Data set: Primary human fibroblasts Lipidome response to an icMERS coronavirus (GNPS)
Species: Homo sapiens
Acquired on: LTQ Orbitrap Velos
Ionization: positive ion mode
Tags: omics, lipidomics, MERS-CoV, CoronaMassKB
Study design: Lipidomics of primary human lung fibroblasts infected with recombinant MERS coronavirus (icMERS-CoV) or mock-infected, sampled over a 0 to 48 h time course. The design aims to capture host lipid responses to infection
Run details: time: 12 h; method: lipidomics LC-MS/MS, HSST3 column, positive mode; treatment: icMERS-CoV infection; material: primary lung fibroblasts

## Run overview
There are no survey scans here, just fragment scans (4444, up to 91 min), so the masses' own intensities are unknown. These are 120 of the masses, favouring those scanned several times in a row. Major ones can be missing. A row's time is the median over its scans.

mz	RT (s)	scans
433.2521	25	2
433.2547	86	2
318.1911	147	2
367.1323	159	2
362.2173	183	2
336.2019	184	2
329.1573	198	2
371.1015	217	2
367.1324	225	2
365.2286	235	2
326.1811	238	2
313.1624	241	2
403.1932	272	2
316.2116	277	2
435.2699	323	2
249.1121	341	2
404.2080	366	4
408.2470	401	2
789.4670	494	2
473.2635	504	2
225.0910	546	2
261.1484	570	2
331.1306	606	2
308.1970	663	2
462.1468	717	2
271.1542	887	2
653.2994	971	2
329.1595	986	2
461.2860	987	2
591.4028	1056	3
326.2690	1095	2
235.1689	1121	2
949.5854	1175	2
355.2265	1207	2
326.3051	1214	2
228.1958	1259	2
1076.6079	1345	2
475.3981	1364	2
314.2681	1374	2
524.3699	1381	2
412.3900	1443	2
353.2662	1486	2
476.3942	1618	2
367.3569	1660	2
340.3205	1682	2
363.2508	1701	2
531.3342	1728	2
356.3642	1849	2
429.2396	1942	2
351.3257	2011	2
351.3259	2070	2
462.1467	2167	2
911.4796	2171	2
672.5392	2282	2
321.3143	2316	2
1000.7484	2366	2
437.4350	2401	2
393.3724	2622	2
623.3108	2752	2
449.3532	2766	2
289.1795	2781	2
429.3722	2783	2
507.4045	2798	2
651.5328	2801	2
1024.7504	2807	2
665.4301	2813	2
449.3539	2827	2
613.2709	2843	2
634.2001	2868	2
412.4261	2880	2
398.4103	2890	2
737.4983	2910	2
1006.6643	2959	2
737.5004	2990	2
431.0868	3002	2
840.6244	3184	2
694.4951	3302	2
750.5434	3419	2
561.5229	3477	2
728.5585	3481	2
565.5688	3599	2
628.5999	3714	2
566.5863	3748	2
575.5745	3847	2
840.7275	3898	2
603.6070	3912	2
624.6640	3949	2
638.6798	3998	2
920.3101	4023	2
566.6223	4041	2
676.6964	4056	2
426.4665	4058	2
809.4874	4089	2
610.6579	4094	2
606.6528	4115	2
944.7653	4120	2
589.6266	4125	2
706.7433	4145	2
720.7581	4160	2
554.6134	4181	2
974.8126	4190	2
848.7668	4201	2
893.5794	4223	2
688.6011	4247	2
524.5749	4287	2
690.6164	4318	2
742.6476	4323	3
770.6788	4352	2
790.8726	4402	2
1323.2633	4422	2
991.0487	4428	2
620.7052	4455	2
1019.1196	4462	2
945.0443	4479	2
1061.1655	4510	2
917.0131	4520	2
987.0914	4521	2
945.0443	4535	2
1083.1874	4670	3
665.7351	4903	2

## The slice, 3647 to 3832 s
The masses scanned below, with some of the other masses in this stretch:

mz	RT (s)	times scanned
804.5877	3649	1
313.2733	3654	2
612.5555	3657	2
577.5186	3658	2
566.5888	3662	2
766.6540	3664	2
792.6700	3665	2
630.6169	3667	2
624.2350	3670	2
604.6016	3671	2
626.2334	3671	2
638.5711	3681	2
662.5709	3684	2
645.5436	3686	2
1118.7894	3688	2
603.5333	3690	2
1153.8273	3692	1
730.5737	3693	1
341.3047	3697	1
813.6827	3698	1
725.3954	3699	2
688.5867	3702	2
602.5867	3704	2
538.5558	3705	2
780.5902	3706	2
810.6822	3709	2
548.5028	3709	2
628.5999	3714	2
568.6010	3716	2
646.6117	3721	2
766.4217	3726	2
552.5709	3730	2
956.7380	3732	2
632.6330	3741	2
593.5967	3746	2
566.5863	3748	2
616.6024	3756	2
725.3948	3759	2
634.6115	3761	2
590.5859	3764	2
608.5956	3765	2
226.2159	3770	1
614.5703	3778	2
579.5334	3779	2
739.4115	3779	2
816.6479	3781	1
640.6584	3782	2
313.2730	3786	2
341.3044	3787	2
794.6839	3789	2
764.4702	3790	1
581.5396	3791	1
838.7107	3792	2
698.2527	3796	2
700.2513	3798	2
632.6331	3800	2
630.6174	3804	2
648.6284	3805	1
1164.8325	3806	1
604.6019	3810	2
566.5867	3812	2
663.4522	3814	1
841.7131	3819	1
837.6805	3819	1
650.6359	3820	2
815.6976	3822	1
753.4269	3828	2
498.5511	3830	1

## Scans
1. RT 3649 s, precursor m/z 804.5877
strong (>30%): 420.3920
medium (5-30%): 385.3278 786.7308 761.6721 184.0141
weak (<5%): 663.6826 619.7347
Composition C47H83NO7P+; not identified further. Likely class: Glycerophospholipids. This scan alone may not settle the call.
Peak assignments:
- 385.3278 = C23H45O4+
- 184.0141 = C7H7NO3P+

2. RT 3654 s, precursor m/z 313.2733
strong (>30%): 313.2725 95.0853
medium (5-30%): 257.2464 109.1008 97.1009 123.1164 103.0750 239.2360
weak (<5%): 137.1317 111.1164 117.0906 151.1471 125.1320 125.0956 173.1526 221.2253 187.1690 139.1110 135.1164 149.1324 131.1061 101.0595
Probably MG 16:0, C19H38O4, as [M+H-H2O]+.
Peak assignments:
- 313.2725 = precursor
- 257.2464 = C16H33O2+ loss of C3H4O
- 239.2360 = C16H31O+ loss of C3H6O2
- 221.2253 = C16H29+ loss of C3H8O3
- 187.1690 = C11H23O2+
- 173.1526 = C10H21O2+
- 151.1471 = C11H19+
- 137.1317 = C10H17+
- 125.1320 = C9H17+
- 125.0956 = C8H13O+
- 123.1164 = C9H15+
- 117.0906 = C6H13O2+
- 111.1164 = C8H15+
- 109.1008 = C8H13+
- 103.0750 = C5H11O2+
- 97.1009 = C7H13+
- 95.0853 = C7H11+

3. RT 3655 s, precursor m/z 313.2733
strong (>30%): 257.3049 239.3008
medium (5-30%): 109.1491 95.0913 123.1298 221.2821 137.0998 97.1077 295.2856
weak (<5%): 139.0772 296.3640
Composition C19H37O3+; not identified further. This scan alone may not settle the call. Much of the strong signal is not assigned to this ion.

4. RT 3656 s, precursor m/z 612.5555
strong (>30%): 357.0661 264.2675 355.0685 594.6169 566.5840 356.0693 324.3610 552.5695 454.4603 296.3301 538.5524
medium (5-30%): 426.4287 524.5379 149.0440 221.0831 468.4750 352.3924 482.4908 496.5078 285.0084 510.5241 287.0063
Best ion formula, uncertain: C37H74NO5+. This scan alone may not settle the call.
Peak assignments:
- 538.5524 = C35H72NO2+ loss of C2H2O3
- 524.5379 = C34H70NO2+ loss of C3H4O3
- 510.5241 = C33H68NO2+
- 496.5078 = C32H66NO2+
- 482.4908 = C31H64NO2+
- 468.4750 = C30H62NO2+
- 454.4603 = C29H60NO2+
- 426.4287 = C27H56NO2+
- 352.3924 = C24H50N+
- 324.3610 = C22H46N+
- 296.3301 = C20H42N+
- 264.2675 = C18H34N+
- 149.0440 = C5H9O5+

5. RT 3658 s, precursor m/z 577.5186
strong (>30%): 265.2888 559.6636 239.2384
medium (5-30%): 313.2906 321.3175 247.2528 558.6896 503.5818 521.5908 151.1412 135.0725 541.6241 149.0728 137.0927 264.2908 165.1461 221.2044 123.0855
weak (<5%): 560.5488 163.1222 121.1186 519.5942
Best ion formula, uncertain: C37H69O4+.

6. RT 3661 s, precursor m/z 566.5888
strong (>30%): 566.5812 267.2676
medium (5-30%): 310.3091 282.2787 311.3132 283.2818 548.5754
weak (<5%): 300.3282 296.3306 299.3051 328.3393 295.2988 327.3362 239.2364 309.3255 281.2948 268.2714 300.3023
Likely formula C37H75NO2 ([M+H]+, ion C37H76NO2+). This scan alone may not settle the call.
Peak assignments:
- 566.5812 = precursor
- 548.5754 = C37H74NO+ loss of H2O
- 310.3091 = C20H40NO+
- 296.3306 = C20H42N+
- 282.2787 = C18H36NO+
- 267.2676 = C18H35O+

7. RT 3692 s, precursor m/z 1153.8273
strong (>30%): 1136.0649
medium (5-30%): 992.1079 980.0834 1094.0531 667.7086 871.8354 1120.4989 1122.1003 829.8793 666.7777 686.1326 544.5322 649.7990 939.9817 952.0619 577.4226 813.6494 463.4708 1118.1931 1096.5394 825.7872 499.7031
Best ion formula, uncertain: C60H117N2O18+. Another ion of the same compound would help confirm this.

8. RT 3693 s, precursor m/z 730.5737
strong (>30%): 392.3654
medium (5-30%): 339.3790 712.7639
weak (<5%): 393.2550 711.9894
Best ion formula, uncertain: C41H81NO7P+. Likely class: Glycerophospholipids.

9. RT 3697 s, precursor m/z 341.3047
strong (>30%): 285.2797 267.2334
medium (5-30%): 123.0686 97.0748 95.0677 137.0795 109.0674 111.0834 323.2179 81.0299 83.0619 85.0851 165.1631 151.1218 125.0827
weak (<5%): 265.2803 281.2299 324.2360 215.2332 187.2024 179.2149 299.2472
Best ion formula, uncertain: C21H41O3+.

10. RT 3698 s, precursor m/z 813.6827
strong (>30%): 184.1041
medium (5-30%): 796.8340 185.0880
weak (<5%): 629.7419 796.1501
Best ion formula, uncertain: C47H94N2O6P+. This scan alone may not settle the call. Much of the strong signal is not assigned to this ion.

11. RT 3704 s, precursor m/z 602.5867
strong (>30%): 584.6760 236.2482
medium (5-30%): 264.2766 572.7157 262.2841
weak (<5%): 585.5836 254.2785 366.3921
Composition C40H76NO2+; not identified further. This scan alone may not settle the call. Much of the strong signal is not assigned to this ion.

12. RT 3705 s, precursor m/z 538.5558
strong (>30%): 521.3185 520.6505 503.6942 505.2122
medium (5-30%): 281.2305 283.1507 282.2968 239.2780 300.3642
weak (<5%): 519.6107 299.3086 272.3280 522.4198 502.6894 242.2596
Best ion formula, uncertain: C35H72NO2+. This scan alone may not settle the call. Much of the strong signal is not assigned to this ion.

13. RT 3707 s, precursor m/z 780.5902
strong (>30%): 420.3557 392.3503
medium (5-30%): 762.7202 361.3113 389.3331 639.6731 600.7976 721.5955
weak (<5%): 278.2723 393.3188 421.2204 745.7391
Best ion formula, uncertain: C45H83NO7P+. This scan alone may not settle the call.
Peak assignments:
- 420.3557 = C27H48O3+•
- 392.3503 = C25H46NO2+
- 361.3113 = C24H41O2+

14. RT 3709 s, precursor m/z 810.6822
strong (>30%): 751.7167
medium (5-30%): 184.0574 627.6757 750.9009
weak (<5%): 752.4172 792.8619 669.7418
Composition C48H92NO8+; not identified further. This scan alone may not settle the call. Much of the strong signal is not assigned to this ion.

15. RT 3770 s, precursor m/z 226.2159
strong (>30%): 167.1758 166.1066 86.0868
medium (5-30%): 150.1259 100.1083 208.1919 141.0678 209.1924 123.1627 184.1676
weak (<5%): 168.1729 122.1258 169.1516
Best ion formula, uncertain: C14H28NO+. Much of the strong signal is not assigned to this ion.

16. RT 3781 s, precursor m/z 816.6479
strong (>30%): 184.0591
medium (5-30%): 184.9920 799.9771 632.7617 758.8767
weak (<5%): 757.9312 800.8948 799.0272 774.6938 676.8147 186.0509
Best ion formula, uncertain: C46H91NO8P+.
Peak assignments:
- 184.0591 = C8H10NO4+

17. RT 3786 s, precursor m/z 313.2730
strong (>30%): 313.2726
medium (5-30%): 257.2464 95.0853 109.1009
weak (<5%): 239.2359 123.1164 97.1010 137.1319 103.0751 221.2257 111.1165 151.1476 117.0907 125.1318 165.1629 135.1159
Composition C19H37O3+; not identified further.
Peak assignments:
- 313.2726 = precursor
- 257.2464 = C16H33O2+ loss of C3H4O
- 239.2359 = C16H31O+ loss of C3H6O2
- 221.2257 = C16H29+ loss of C3H8O3
- 165.1629 = C12H21+
- 151.1476 = C11H19+
- 137.1319 = C10H17+
- 135.1159 = C10H15+
- 125.1318 = C9H17+
- 123.1164 = C9H15+
- 117.0907 = C6H13O2+
- 111.1165 = C8H15+
- 109.1009 = C8H13+
- 103.0751 = C5H11O2+
- 97.1010 = C7H13+
- 95.0853 = C7H11+

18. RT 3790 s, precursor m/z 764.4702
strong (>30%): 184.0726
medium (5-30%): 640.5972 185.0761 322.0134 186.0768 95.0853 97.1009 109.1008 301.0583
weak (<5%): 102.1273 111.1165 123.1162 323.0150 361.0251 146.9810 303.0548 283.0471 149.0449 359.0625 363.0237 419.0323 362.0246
Low-mass fragments fit 109.1008 C8H13+, 97.1009 C7H13+, 95.0853 C7H11+. No formula scored well. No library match.

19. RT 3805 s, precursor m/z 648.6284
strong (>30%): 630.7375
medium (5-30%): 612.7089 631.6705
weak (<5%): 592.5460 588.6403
Best ion formula, uncertain: C42H82NO3+. Another ion of the same compound would help confirm this. Much of the strong signal is not assigned to this ion.

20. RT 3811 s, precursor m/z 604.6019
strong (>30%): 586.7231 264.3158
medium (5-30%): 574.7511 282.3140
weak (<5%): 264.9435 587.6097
Composition C40H78NO2+; not identified further. This scan alone may not settle the call. Much of the strong signal is not assigned to this ion.

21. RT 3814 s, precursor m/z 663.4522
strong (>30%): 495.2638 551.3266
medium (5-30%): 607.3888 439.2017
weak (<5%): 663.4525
Likely Tris(2,4-di-tert-butylphenyl)phosphate, CC(C)(C)c1ccc(OP(=O)(Oc2ccc(C(C)(C)C)cc2C(C)(C)C)Oc2ccc(C(C)(C)C)cc2C(C)(C)C)c(C(C)(C)C)c1 or a close isomer (C42H63O4P, [M+H]+). Likely class: Organic phosphoric acids and derivatives.
Peak assignments:
- 663.4525 = precursor
- 607.3888 = C38H56O4P+ loss of C4H8
- 551.3266 = C34H48O4P+
- 495.2638 = C30H40O4P+
- 439.2017 = C26H32O4P+
Chance of each structure for C42H63O4P [M+H]+:
- Tris(2,4-di-tert-butylphenyl)phosphate, CC(C)(C)c1ccc(OP(=O)(Oc2ccc(C(C)(C)C)cc2C(C)(C)C)Oc2ccc(C(C)(C)C)cc2C(C)(C)C)c(C(C)(C)C)c1: 0.40
- tris(3,5-ditert-butylphenyl) phosphate, CC(C)(C)c1cc(OP(=O)(Oc2cc(C(C)(C)C)cc(C(C)(C)C)c2)Oc2cc(C(C)(C)C)cc(C(C)(C)C)c2)cc(C(C)(C)C)c1: 0.04
- not listed: 0.56

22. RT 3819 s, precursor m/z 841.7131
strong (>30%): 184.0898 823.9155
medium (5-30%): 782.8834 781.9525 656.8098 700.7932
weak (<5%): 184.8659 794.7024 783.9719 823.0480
Composition C49H98N2O6P+; not identified further. This scan alone may not settle the call.

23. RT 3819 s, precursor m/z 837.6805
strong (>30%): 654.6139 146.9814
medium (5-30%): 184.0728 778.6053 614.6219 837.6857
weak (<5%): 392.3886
Likely formula C47H95N2O6P ([M+Na]+, ion C47H95N2NaO6P+). Likely class: Sphingolipids.
Peak assignments:
- 837.6857 = precursor
- 778.6053 = C44H86NNaO6P+ loss of C3H9N
- 146.9814 = C2H5NaO4P+

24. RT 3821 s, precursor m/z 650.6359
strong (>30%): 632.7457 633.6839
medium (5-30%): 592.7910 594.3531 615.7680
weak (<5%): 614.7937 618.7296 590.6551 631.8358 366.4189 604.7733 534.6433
Reads as inorganic or metal-containing ion. This scan alone may not settle the call.

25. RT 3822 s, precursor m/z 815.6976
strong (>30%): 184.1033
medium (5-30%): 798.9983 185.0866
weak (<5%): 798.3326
Best ion formula, uncertain: C47H96N2O6P+. This scan alone may not settle the call. Much of the strong signal is not assigned to this ion.

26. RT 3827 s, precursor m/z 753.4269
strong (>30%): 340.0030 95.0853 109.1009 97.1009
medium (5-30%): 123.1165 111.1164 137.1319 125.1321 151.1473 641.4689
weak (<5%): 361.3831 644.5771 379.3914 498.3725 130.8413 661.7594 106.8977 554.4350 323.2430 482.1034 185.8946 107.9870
Low-mass fragments fit 151.1473 C11H19+, 137.1319 C10H17+, 125.1321 C9H17+, 123.1165 C9H15+, 111.1164 C8H15+, 109.1009 C8H13+, 97.1009 C7H13+, 95.0853 C7H11+. No formula scored well. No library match.

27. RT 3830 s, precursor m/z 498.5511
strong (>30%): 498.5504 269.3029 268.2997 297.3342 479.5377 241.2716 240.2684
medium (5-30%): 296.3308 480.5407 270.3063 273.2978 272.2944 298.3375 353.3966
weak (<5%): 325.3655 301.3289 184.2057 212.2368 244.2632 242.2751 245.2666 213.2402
Reads as inorganic or metal-containing ion. This scan alone may not settle the call.

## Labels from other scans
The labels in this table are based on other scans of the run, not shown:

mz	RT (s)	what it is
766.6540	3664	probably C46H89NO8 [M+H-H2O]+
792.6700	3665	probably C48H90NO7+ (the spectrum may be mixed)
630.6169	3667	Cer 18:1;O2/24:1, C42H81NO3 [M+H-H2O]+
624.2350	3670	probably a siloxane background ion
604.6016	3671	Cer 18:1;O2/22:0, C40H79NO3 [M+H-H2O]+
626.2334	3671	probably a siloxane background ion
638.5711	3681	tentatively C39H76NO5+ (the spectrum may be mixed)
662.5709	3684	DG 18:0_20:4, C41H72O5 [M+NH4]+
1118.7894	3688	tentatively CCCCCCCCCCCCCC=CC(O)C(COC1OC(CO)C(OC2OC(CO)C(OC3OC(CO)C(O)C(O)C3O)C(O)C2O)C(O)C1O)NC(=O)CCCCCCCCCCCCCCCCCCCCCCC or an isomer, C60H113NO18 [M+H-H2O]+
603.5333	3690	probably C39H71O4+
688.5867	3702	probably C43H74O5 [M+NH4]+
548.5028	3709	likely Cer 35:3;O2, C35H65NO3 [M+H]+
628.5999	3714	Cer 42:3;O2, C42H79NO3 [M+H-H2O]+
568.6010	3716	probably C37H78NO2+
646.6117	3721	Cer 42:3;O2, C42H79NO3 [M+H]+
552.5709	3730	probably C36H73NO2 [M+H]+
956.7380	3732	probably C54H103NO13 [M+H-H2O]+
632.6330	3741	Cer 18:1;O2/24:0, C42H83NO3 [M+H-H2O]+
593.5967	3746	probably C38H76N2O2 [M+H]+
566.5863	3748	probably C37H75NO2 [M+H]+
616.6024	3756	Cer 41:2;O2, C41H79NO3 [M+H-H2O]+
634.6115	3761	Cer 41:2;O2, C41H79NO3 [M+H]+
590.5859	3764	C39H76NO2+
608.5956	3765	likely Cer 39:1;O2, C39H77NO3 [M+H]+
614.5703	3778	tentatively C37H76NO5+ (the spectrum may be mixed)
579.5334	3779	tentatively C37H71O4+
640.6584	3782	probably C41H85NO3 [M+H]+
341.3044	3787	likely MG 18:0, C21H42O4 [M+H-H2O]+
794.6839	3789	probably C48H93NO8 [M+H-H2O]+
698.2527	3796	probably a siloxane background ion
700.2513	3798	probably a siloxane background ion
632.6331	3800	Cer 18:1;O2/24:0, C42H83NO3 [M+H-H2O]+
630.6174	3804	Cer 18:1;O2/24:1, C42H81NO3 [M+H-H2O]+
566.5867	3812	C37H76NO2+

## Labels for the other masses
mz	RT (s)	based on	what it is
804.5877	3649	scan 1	probably C47H83NO7P+
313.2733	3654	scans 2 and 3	likely MG 16:0, C19H38O4 [M+H-H2O]+
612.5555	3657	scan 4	tentatively C37H74NO5+
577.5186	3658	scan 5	tentatively C37H69O4+
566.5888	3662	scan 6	probably C37H75NO2 [M+H]+
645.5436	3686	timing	probably [M+H]+ of the molecule that gives 662.5709 (DG 18:0_20:4)
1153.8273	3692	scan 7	tentatively C60H117N2O18+
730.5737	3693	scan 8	tentatively C41H81NO7P+
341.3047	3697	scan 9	tentatively C21H41O3+
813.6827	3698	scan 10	tentatively C47H94N2O6P+ (the spectrum may be mixed)
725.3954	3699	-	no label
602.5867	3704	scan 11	probably C40H76NO2+ (the spectrum may be mixed)
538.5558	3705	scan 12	tentatively C35H72NO2+ (the spectrum may be mixed)
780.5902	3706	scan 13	tentatively C45H83NO7P+
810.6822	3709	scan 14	probably C48H92NO8+ (the spectrum may be mixed)
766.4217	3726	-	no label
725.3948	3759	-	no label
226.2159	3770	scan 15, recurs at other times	tentatively C14H28NO+ (the spectrum may be mixed) (perhaps background, or a peak's tail)
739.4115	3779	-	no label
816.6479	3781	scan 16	tentatively C46H91NO8P+
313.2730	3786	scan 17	C19H37O3+
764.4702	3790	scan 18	no label
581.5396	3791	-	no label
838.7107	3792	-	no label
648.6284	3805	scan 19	tentatively C42H82NO3+ (the spectrum may be mixed)
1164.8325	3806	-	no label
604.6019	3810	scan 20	probably C40H78NO2+ (the spectrum may be mixed)
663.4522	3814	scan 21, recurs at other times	likely Tris(2,4-di-tert-butylphenyl)phosphate or an isomer, C42H63O4P [M+H]+, usually a lab contaminant (perhaps background, or a peak's tail)
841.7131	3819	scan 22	probably C49H98N2O6P+
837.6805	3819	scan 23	probably C47H95N2O6P [M+Na]+
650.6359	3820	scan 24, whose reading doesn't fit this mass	no label
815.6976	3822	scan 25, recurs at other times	tentatively C47H96N2O6P+ (the spectrum may be mixed) (perhaps background, or a peak's tail)
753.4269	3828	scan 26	no label
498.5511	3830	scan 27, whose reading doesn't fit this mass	no label

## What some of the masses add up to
- At 3684 s, 2 masses probably come from one molecule, DG 18:0_20:4 (C41H72O5): 662.5709 [M+NH4]+ and 645.5436 [M+H]+.